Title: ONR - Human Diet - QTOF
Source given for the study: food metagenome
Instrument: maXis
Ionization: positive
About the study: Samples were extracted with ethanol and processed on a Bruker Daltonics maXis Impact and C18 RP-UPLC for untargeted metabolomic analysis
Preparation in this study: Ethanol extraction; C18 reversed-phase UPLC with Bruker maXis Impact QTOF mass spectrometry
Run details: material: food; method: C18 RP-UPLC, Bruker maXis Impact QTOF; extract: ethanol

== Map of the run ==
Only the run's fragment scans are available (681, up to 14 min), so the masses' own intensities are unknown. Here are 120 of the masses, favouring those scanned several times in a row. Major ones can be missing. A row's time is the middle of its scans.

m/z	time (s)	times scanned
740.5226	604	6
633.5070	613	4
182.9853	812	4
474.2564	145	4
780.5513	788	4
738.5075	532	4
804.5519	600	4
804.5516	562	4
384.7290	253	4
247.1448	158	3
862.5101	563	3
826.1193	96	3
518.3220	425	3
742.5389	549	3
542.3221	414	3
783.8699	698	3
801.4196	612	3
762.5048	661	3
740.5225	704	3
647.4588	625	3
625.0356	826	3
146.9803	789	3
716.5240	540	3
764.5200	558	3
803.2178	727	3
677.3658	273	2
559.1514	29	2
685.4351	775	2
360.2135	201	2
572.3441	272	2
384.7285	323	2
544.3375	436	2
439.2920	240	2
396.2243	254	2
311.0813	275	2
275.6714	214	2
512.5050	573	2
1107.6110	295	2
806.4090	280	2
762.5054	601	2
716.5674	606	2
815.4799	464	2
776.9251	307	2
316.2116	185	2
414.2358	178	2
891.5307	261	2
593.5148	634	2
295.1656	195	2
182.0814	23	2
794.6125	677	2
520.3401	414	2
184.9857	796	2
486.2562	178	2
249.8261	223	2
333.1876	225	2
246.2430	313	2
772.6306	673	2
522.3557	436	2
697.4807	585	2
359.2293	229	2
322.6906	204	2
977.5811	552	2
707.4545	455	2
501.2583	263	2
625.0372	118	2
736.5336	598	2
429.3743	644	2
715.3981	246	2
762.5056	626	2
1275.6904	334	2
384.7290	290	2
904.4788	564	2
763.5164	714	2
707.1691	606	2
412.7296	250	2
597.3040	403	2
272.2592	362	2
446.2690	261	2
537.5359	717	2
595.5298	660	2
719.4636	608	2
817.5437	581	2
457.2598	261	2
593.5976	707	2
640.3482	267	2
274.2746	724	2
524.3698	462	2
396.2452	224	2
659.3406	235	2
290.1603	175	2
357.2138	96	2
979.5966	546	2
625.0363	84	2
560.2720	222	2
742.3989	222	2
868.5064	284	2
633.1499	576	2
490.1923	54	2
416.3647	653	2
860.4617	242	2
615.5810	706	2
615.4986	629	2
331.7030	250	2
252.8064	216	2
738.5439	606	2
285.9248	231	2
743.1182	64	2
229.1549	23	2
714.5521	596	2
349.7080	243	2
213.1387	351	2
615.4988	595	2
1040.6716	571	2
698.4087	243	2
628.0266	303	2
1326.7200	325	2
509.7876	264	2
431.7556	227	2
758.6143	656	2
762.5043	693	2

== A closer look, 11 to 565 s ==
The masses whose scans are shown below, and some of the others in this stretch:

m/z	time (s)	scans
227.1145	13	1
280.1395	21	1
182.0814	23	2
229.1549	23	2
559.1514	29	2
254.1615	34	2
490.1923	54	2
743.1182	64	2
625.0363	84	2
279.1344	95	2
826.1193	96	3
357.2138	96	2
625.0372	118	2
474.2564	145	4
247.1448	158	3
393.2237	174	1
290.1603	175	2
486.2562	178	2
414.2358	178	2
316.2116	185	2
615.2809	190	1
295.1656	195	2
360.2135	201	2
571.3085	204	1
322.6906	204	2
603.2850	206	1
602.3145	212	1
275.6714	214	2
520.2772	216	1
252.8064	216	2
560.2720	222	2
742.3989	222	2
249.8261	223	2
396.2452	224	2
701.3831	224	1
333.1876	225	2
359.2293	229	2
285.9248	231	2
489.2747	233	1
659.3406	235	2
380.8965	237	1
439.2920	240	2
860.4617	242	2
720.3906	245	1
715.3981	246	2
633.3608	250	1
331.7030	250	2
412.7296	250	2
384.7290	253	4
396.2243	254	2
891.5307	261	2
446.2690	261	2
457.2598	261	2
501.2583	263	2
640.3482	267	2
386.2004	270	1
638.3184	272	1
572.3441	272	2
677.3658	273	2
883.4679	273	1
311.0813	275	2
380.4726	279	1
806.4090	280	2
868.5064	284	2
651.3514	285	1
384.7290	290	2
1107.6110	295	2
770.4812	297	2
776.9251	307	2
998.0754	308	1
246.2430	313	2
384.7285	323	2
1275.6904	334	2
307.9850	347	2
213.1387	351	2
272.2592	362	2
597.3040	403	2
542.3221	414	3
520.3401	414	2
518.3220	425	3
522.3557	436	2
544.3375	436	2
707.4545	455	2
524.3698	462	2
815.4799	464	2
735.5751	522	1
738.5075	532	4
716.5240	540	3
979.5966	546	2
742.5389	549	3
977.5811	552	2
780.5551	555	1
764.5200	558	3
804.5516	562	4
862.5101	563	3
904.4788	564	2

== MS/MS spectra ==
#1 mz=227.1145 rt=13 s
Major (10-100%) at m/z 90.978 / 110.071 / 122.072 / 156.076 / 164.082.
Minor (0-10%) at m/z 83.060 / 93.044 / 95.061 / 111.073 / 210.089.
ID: Putatively Carnosine (C9H14N4O3, [M+H]+): NCCC(=O)NC(Cc1cnc[nH]1)C(=O)O.
Annotated peaks:
83.060 C4H7N2+ from *Cc1cnc[nH]1
93.044 C5H5N2+ (loss of C4H10N2O3)
95.061 C5H7N2+ (loss of C4H8N2O3)
110.071 C5H8N3+ histidine immonium
122.072 C6H8N3+ (loss of C3H7NO3)
156.076 C6H10N3O2+ from *NC(Cc1cnc[nH]1)C(=O)O
164.082 C8H10N3O+ (loss of CH5NO2)

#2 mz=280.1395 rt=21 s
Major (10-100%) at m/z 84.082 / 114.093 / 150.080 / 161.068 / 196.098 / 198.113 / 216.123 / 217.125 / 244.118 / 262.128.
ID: C11H22NO7+; most likely C11H21NO7 as [M+H]+. No structure assigned. Class: Carboxylic acids and derivatives.
Annotated peaks:
84.082 C5H10N+ (loss of C6H12O7)
196.098 C10H14NO3+
198.113 C10H16NO3+
216.123 C10H18NO4+ (loss of CH2O2 + H2O)
244.118 C11H18NO5+ (loss of 2 H2O)
262.128 C11H20NO6+ (loss of H2O)
Ranked candidates for C11H21NO7 [M+H]+:
CC(C)C(NCC(=O)C(O)C(O)C(O)CO)C(=O)O: 0.22
N-(1-Deoxy-1-fructosyl)valine, CC(C)C(NCC1(O)OC(CO)C(O)C1O)C(=O)O: 0.20
N-(1-deoxy-fructopyranos-1-yl)-valine betaine, CC(C)C(NCC1(O)OCC(O)C(O)C1O)C(=O)O: 0.19
CC(C)C(NC(C=O)C(O)C(O)C(O)CO)C(=O)O: 0.08
not listed: 0.31

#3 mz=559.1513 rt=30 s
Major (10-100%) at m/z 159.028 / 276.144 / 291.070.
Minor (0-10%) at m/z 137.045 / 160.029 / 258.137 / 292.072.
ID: Composition C20H24N8NaO10+; not identified further. Class: Purine nucleosides.
Annotated peaks:
159.028 C5H4N4NaO+
291.070 C10H12N4NaO5+

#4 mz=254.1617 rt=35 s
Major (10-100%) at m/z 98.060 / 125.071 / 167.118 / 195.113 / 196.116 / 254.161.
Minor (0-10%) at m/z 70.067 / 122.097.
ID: Composition C11H20N5O2+; not identified further.
Annotated peaks:
98.060 C5H8NO+ (loss of C6H12N4O)
125.071 C6H9N2O+ (loss of C5H11N3O)
167.118 C9H15N2O+ (loss of C2H5N3O)
195.113 C10H15N2O2+ (loss of CH5N3)
254.161 C11H20N5O2+ (precursor)

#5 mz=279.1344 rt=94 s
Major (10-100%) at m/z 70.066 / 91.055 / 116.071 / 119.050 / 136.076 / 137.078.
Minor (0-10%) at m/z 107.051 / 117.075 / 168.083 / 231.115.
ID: C14H19N2O4+; most likely C14H18N2O4 as [M+H]+. No structure assigned. Class: Carboxylic acids and derivatives.
Annotated peaks:
70.066 C4H8N+
91.055 C7H7+ (loss of C7H12N2O4)
116.071 C5H10NO2+ (loss of C9H9NO2)
119.050 C8H7O+ (loss of C6H12N2O3)
136.076 C8H10NO+ (loss of C6H9NO3)

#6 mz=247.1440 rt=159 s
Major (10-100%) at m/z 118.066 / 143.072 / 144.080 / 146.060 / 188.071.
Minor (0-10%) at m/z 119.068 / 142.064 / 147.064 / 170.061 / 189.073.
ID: Composition C14H19N2O2+; not identified further. Class: Carboxylic acids and derivatives.
Annotated peaks:
118.066 C8H8N+ (loss of C6H11NO2)
144.080 C10H10N+ (loss of C4H9NO2)
146.060 C9H8NO+ (loss of C5H11NO)
170.061 C11H8NO+
188.071 C11H10NO2+ (loss of C3H9N)

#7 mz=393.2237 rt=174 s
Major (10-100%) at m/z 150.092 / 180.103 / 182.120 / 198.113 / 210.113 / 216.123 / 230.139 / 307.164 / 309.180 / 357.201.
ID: C17H33N2O8+; most likely C17H32N2O8 as [M+H]+. No structure assigned. Class: Carboxylic acids and derivatives.
Annotated peaks:
150.092 C9H12NO+
180.103 C10H14NO2+
198.113 C10H16NO3+ (loss of C7H17NO5)
210.113 C11H16NO3+
216.123 C10H18NO4+ (loss of C7H15NO4)
230.139 C11H20NO4+ (loss of C6H13NO4)
357.201 C17H29N2O6+ (loss of 2 H2O)

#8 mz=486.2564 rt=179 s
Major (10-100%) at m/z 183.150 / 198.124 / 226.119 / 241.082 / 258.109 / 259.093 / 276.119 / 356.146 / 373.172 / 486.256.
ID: C21H36N5O8+; most likely C21H35N5O8 as [M+H]+. No structure assigned.
Annotated peaks:
183.150 C10H19N2O+
198.124 C9H16N3O2+
226.119 C10H16N3O3+
241.082 C10H13N2O5+
258.109 C10H16N3O5+
259.093 C10H15N2O6+
276.119 C10H18N3O6+
356.146 C15H22N3O7+ (loss of C6H14N2O)
373.172 C15H25N4O7+ (loss of C6H11NO)
486.256 C21H36N5O8+ (precursor)
Ranked candidates for C21H35N5O8 [M+H]+:
CCC(C)C(N)C(=O)N1CCCC1C(=O)NC(CCC(N)=O)C(=O)NC(CCC(=O)O)C(=O)O (in silico): 0.11
CC(C)CC(N)C(=O)N1CCCC1C(=O)NC(CCC(N)=O)C(=O)NC(CCC(=O)O)C(=O)O (in silico): 0.06
not listed: 0.83

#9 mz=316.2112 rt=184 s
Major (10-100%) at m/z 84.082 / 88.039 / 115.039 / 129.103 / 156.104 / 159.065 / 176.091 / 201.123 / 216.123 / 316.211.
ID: Composition C16H30NO5+; not identified further. A better scan would help confirm this.

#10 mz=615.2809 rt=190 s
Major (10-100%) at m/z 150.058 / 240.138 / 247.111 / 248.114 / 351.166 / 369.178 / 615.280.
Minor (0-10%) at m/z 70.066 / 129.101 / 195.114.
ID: C26H43N6O9S+; most likely C26H42N6O9S as [M+H]+. No structure assigned.
Annotated peaks:
70.066 C4H8N+
150.058 C5H12NO2S+
195.114 C10H15N2O2+
369.178 C16H25N4O6+
615.280 C26H43N6O9S+ (precursor)
Ranked candidates for C26H42N6O9S [M+H]+:
CSCCC(NC(=O)C1CCCN1C(=O)C(CCC(=O)O)NC(=O)C(CCCCN)NC(=O)C1CCC(=O)N1)C(=O)O (in silico): 0.23
not listed: 0.77

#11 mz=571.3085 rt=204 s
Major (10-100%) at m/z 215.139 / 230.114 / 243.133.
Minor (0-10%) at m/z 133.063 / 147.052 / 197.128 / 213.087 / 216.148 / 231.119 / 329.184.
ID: C25H43N6O9+; most likely C25H42N6O9 as [M+H]+. No structure assigned. Class: Polypeptides.
Annotated peaks:
197.128 C10H17N2O2+
213.087 C9H13N2O4+
215.139 C10H19N2O3+
230.114 C9H16N3O4+
243.133 C9H17N5O3+•
Ranked candidates for C25H42N6O9 [M+H]+:
CCC(C)C(NC(=O)C(N)CCC(=O)O)C(=O)NC(C(=O)N1CCCC1C(=O)NC(CC(N)=O)C(=O)O)C(C)C: 0.49
not listed: 0.51

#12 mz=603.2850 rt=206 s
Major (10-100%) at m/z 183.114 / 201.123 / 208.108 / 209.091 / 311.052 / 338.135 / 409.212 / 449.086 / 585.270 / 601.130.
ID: Unassigned.

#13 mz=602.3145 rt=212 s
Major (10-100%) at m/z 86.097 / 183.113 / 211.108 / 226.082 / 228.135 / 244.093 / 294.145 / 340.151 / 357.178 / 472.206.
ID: C25H44N7O10+; most likely C25H43N7O10 as [M+H]+. No structure assigned.
Annotated peaks:
86.097 C5H12N+
183.113 C9H15N2O2+
211.108 C10H15N2O3+
226.082 C9H12N3O4+
228.135 C10H18N3O3+
244.093 C9H14N3O5+
294.145 C14H20N3O4+
340.151 C15H22N3O6+

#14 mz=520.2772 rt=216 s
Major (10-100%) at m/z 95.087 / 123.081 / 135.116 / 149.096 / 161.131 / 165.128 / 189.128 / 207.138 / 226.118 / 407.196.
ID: Small ions: 123.081 C8H11O+.

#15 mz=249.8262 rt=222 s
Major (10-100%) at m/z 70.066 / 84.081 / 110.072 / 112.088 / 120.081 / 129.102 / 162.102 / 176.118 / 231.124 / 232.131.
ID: No annotation.

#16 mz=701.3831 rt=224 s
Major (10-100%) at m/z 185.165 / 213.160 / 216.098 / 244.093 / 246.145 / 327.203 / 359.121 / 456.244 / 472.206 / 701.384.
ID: C30H53N8O11+; most likely C30H52N8O11 as [M+H]+. No structure assigned.
Annotated peaks:
185.165 C10H21N2O+
213.160 C11H21N2O2+
216.098 C8H14N3O4+
244.093 C9H14N3O5+
246.145 C10H20N3O4+
701.384 C30H53N8O11+ (precursor)

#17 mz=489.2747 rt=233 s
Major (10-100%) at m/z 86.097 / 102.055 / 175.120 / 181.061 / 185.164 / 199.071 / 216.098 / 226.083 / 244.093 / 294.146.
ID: C21H38N5O8+; most likely C21H37N5O8 as [M+H]+. No structure assigned. What was isolated is the M+1 isotope of that ion.

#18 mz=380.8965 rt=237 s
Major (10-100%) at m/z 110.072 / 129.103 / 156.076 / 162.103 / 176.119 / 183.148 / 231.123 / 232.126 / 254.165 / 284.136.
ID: Small ions: 162.103 C9H12N3+, 129.103 C6H13N2O+, 110.072 C5H8N3+.

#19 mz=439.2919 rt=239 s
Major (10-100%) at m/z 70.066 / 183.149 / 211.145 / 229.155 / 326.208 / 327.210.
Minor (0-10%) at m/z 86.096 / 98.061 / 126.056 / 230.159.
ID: C22H39N4O5+; most likely C22H38N4O5 as [M+H]+. No structure assigned. Class: Polypeptides.
Annotated peaks:
70.066 C4H8N+
86.096 C5H12N+
98.061 C5H8NO+
183.149 C10H19N2O+
211.145 C11H19N2O2+
229.155 C11H21N2O3+
326.208 C16H28N3O4+ (loss of C6H11NO)
Ranked candidates for C22H38N4O5 [M+H]+:
CC(C)CC(N)C(=O)N1CCCC1C(=O)N1CCCC1C(=O)NC(CC(C)C)C(=O)O: 0.13
CCC(C)C(N)C(=O)N1CCCC1C(=O)N1CCCC1C(=O)NC(CC(C)C)C(=O)O (in silico): 0.06
CCC(C)C(N)C(=O)N1CCCC1C(=O)N1CCCC1C(=O)NC(C(=O)O)C(C)CC (in silico): 0.05
CCC(C)C(NC(=O)C1CCCN1C(=O)C1CCCN1C(=O)C(N)CC(C)C)C(=O)O (in silico): 0.04
not listed: 0.72

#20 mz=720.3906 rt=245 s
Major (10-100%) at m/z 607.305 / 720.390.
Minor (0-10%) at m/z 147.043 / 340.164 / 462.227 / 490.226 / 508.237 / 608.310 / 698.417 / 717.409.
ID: C32H55N7NaO10+; most likely C32H55N7O10 as [M+Na]+. No structure assigned. This ion alone may not settle the call.
Annotated peaks:
147.043 C7H5N3O+•
462.227 C25H34O8+•
607.305 C26H44N6NaO9+ (loss of C6H11NO)
720.390 C32H55N7NaO10+ (precursor)

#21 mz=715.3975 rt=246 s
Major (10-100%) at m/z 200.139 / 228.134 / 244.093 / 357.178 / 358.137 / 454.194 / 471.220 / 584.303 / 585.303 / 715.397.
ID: C31H55N8O11+; most likely C31H54N8O11 as [M+H]+. No structure assigned.
Annotated peaks:
200.139 C9H18N3O2+
228.134 C10H18N3O3+
244.093 C9H14N3O5+
358.137 C13H20N5O7+
454.194 C19H28N5O8+
471.220 C19H31N6O8+
584.303 C25H42N7O9+ (loss of C6H13NO2)
715.397 C31H55N8O11+ (precursor)

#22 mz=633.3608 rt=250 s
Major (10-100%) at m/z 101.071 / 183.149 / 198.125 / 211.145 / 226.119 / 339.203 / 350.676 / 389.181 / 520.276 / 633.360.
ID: C31H49N6O8+; most likely C31H48N6O8 as [M+H]+. No structure assigned.
Annotated peaks:
101.071 C4H9N2O+
183.149 C10H19N2O+
198.125 C9H16N3O2+
211.145 C11H19N2O2+
226.119 C10H16N3O3+
339.203 C16H27N4O4+
389.181 C19H25N4O5+
520.276 C25H38N5O7+ (loss of C6H11NO)
633.360 C31H49N6O8+ (precursor)
Ranked candidates for C31H48N6O8 [M+H]+:
CC(C)CC(N)C(=O)N1CCCC1C(=O)NC(CCC(N)=O)C(=O)NC(Cc1ccc(O)cc1)C(=O)NC(CC(C)C)C(=O)O: 0.13
CCC(C)C(N)C(=O)N1CCCC1C(=O)NC(CCC(N)=O)C(=O)NC(Cc1ccc(O)cc1)C(=O)NC(C(=O)O)C(C)CC (in silico): 0.07
CCC(C)C(N)C(=O)N1CCCC1C(=O)NC(CCC(N)=O)C(=O)NC(Cc1ccc(O)cc1)C(=O)NC(CC(C)C)C(=O)O (in silico): 0.04
not listed: 0.76

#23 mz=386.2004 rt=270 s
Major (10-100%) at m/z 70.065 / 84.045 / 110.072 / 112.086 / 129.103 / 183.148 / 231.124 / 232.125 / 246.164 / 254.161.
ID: Small ions: 129.103 C6H13N2O+, 110.072 C5H8N3+, 84.045 C4H6NO+, 70.065 C4H8N+.

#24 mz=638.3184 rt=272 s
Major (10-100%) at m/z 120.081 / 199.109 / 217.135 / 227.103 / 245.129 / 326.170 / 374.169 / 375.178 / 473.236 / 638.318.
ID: C33H44N5O8+; most likely C33H43N5O8 as [M+H]+. No structure assigned.
Annotated peaks:
120.081 C8H10N+
199.109 C9H15N2O3+
227.103 C10H15N2O4+
245.129 C14H17N2O2+
326.170 C15H24N3O5+
374.169 C16H26N2O8+•
375.178 C16H27N2O8+
473.236 C31H29N4O+
638.318 C33H44N5O8+ (precursor)
Ranked candidates for C33H43N5O8 [M+H]+:
CC(C)C(NC(=O)C(CCC(=O)O)NC(=O)C1CCCN1C(=O)C(N)Cc1ccccc1)C(=O)NC(Cc1ccccc1)C(=O)O (in silico): 0.22
not listed: 0.78

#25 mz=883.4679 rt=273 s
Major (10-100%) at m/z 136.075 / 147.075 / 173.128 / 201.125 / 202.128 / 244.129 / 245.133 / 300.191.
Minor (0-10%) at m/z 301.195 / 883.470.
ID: Small ions: 136.075 C8H10NO+.

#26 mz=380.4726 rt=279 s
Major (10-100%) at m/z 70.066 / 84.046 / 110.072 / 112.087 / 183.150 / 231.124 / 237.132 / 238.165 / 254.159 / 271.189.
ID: Small ions: 112.087 C5H10N3+, 110.072 C5H8N3+.

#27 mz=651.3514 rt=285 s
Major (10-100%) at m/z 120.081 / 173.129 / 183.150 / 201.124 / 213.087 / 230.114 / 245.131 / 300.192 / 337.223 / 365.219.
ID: Small ions: 173.129 C8H17N2O2+, 120.081 C8H10N+.

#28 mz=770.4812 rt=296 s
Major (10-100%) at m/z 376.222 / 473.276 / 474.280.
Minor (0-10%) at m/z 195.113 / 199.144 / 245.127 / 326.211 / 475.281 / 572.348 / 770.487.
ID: C40H64N7O8+; most likely C40H63N7O8 as [M+H]+. No structure assigned. Class: Polypeptides.
Annotated peaks:
195.113 C10H15N2O2+
199.144 C10H19N2O2+
473.276 C25H37N4O5+
770.487 C40H64N7O8+ (precursor)
Ranked candidates for C40H63N7O8 [M+H]+:
CC(C)CC(NC(=O)C(Cc1ccccc1)NC(=O)C1CCCN1C(=O)C1CCCN1C(=O)C(NC(=O)C(NC(=O)C(N)C(C)C)C(C)C)C(C)C)C(=O)O (in silico): 0.15
not listed: 0.85

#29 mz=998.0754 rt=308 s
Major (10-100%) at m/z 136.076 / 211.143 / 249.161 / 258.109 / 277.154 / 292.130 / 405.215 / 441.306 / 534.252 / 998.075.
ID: Small ions: 136.076 C8H10NO+.

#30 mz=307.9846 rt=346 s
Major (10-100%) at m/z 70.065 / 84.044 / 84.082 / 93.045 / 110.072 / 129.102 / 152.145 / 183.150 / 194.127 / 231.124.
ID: Small ions: 93.045 C5H5N2+, 84.044 C4H6NO+, 70.065 C4H8N+.

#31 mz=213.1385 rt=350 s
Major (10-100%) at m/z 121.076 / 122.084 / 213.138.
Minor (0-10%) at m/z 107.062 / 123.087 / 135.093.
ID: C14H17N2+; most likely C14H16N2 as [M+H]+. No structure assigned.
Annotated peaks:
121.076 C7H9N2+ (loss of C7H8)
122.084 C7H10N2+•
213.138 C14H17N2+ (precursor)
Ranked candidates for C14H16N2 [M+H]+:
3,5-dimethyl-2-(2-phenylethyl)pyrazine, Cc1cnc(CCc2ccccc2)c(C)n1: 0.09
2,5-dimethyl-3-(2-phenylethyl)pyrazine, Cc1cnc(C)c(CCc2ccccc2)n1 (in silico): 0.03
not listed: 0.88

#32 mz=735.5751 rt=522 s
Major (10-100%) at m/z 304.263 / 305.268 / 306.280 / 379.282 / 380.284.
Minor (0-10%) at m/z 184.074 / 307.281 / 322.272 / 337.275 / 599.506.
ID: Ion formula probably C42H80NaO8+.

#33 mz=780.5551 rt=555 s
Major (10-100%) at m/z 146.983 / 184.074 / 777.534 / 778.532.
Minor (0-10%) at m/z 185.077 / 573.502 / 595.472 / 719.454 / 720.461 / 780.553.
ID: C44H79NO8P+; most likely C44H78NO8P as [M+H]+. No structure assigned.
Annotated peaks:
146.983 C4H4O4P+
184.074 C5H15NO4P+
780.553 C44H79NO8P+ (precursor)

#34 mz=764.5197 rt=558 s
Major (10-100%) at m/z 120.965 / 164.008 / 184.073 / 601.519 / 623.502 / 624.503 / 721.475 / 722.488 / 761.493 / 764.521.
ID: Composition C41H76NNaO8P+; not identified further.
Annotated peaks:
164.008 C2H8NNaO4P+
623.502 C39H68NaO4+ (loss of C2H8NO4P)
722.488 C39H72NaO8P+•

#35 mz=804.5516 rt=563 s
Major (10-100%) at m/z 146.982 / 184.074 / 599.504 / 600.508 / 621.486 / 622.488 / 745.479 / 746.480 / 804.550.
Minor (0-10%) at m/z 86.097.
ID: Composition C44H80NNaO8P+; not identified further.
Annotated peaks:
86.097 C5H12N+
146.982 C2H5NaO4P+
599.504 C39H67O4+
745.479 C41H71NaO8P+ (loss of C3H9N)
804.550 C44H80NNaO8P+ (precursor)

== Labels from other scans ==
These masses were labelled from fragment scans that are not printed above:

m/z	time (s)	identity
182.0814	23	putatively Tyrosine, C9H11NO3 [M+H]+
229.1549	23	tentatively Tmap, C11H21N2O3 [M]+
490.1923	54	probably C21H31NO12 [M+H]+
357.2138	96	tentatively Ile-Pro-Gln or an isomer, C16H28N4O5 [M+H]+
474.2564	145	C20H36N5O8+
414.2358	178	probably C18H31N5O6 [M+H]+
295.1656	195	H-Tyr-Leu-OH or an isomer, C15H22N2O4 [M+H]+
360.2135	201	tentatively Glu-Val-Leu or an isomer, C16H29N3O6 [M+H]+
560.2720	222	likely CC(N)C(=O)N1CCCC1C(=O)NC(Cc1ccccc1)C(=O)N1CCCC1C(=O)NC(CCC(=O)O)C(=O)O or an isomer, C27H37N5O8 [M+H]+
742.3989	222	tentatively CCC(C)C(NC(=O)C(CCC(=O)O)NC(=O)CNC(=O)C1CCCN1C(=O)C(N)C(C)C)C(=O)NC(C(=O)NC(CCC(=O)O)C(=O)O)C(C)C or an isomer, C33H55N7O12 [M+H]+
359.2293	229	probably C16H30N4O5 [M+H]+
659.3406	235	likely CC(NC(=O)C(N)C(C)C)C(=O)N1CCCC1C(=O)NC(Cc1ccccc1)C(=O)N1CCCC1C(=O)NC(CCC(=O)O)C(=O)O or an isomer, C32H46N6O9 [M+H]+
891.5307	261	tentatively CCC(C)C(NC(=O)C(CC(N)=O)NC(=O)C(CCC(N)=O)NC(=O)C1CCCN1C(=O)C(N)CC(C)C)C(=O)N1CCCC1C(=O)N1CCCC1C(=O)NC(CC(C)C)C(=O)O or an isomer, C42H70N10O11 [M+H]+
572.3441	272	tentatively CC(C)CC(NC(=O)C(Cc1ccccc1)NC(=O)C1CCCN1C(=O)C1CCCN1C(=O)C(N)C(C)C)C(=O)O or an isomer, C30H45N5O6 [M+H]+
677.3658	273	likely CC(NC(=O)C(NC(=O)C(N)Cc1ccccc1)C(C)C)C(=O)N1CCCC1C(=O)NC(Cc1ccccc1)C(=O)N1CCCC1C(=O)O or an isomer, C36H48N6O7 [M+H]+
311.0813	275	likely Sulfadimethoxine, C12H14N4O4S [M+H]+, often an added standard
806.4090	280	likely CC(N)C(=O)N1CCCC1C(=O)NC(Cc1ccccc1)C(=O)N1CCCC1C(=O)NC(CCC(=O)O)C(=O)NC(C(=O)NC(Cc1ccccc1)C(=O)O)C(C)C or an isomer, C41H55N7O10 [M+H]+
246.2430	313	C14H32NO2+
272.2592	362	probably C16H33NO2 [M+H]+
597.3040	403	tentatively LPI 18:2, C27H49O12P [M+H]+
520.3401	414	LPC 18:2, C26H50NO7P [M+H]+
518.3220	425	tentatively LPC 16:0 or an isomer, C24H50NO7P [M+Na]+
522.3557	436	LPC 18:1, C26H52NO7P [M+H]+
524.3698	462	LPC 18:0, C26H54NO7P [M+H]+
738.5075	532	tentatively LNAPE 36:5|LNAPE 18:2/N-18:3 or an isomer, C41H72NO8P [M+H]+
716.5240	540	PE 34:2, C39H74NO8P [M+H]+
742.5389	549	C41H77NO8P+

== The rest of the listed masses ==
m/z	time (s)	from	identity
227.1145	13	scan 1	putatively Carnosine, C9H14N4O3 [M+H]+
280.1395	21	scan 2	probably C11H21NO7 [M+H]+
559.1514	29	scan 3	C20H24N8NaO10+
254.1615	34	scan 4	C11H20N5O2+
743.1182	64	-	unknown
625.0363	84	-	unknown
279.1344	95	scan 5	probably C14H18N2O4 [M+H]+
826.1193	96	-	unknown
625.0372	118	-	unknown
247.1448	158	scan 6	C14H19N2O2+
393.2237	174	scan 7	probably C17H32N2O8 [M+H]+
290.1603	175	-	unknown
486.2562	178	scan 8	probably C21H35N5O8 [M+H]+
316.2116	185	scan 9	probably C16H30NO5+
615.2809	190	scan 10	probably C26H42N6O9S [M+H]+
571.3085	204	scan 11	probably C25H42N6O9 [M+H]+
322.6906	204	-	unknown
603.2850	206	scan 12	unknown
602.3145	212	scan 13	probably C25H43N7O10 [M+H]+
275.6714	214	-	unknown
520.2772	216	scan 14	unknown
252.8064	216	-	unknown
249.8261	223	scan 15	unknown
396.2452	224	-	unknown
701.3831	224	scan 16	probably C30H52N8O11 [M+H]+
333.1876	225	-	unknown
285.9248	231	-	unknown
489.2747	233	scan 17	perhaps an isotope peak of C21H38N5O8+
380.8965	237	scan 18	unknown
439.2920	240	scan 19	probably C22H38N4O5 [M+H]+
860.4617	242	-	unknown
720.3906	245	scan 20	probably C32H55N7O10 [M+Na]+
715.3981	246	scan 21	probably C31H54N8O11 [M+H]+
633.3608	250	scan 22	probably C31H48N6O8 [M+H]+
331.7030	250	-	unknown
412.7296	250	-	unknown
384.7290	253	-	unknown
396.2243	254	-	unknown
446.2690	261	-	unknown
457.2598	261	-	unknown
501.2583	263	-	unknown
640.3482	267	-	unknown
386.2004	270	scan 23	unknown
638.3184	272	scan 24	probably C33H43N5O8 [M+H]+
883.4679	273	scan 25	unknown
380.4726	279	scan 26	unknown
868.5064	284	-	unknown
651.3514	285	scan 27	unknown
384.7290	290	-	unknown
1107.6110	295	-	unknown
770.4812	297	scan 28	probably C40H63N7O8 [M+H]+
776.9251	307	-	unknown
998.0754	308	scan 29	unknown
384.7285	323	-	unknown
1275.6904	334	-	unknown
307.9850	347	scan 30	unknown
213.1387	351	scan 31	probably C14H16N2 [M+H]+
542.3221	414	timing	probably [M+Na]+ of the molecule that gives 520.3401 (LPC 18:2)
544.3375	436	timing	probably [M+Na]+ of the molecule that gives 522.3557 (LPC 18:1)
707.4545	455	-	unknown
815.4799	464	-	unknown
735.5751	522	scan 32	tentatively C42H80NaO8+
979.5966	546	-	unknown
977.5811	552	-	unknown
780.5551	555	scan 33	probably C44H78NO8P [M+H]+
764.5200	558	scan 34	C41H76NNaO8P+
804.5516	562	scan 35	C44H80NNaO8P+
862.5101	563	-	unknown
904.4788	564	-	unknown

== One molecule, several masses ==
- At 414 s, 2 masses probably come from one molecule, LPC 18:2 (C26H50NO7P): 520.3401 [M+H]+ and 542.3221 [M+Na]+.
- At 436 s, 2 masses probably come from one molecule, LPC 18:1 (C26H52NO7P): 522.3557 [M+H]+ and 544.3375 [M+Na]+.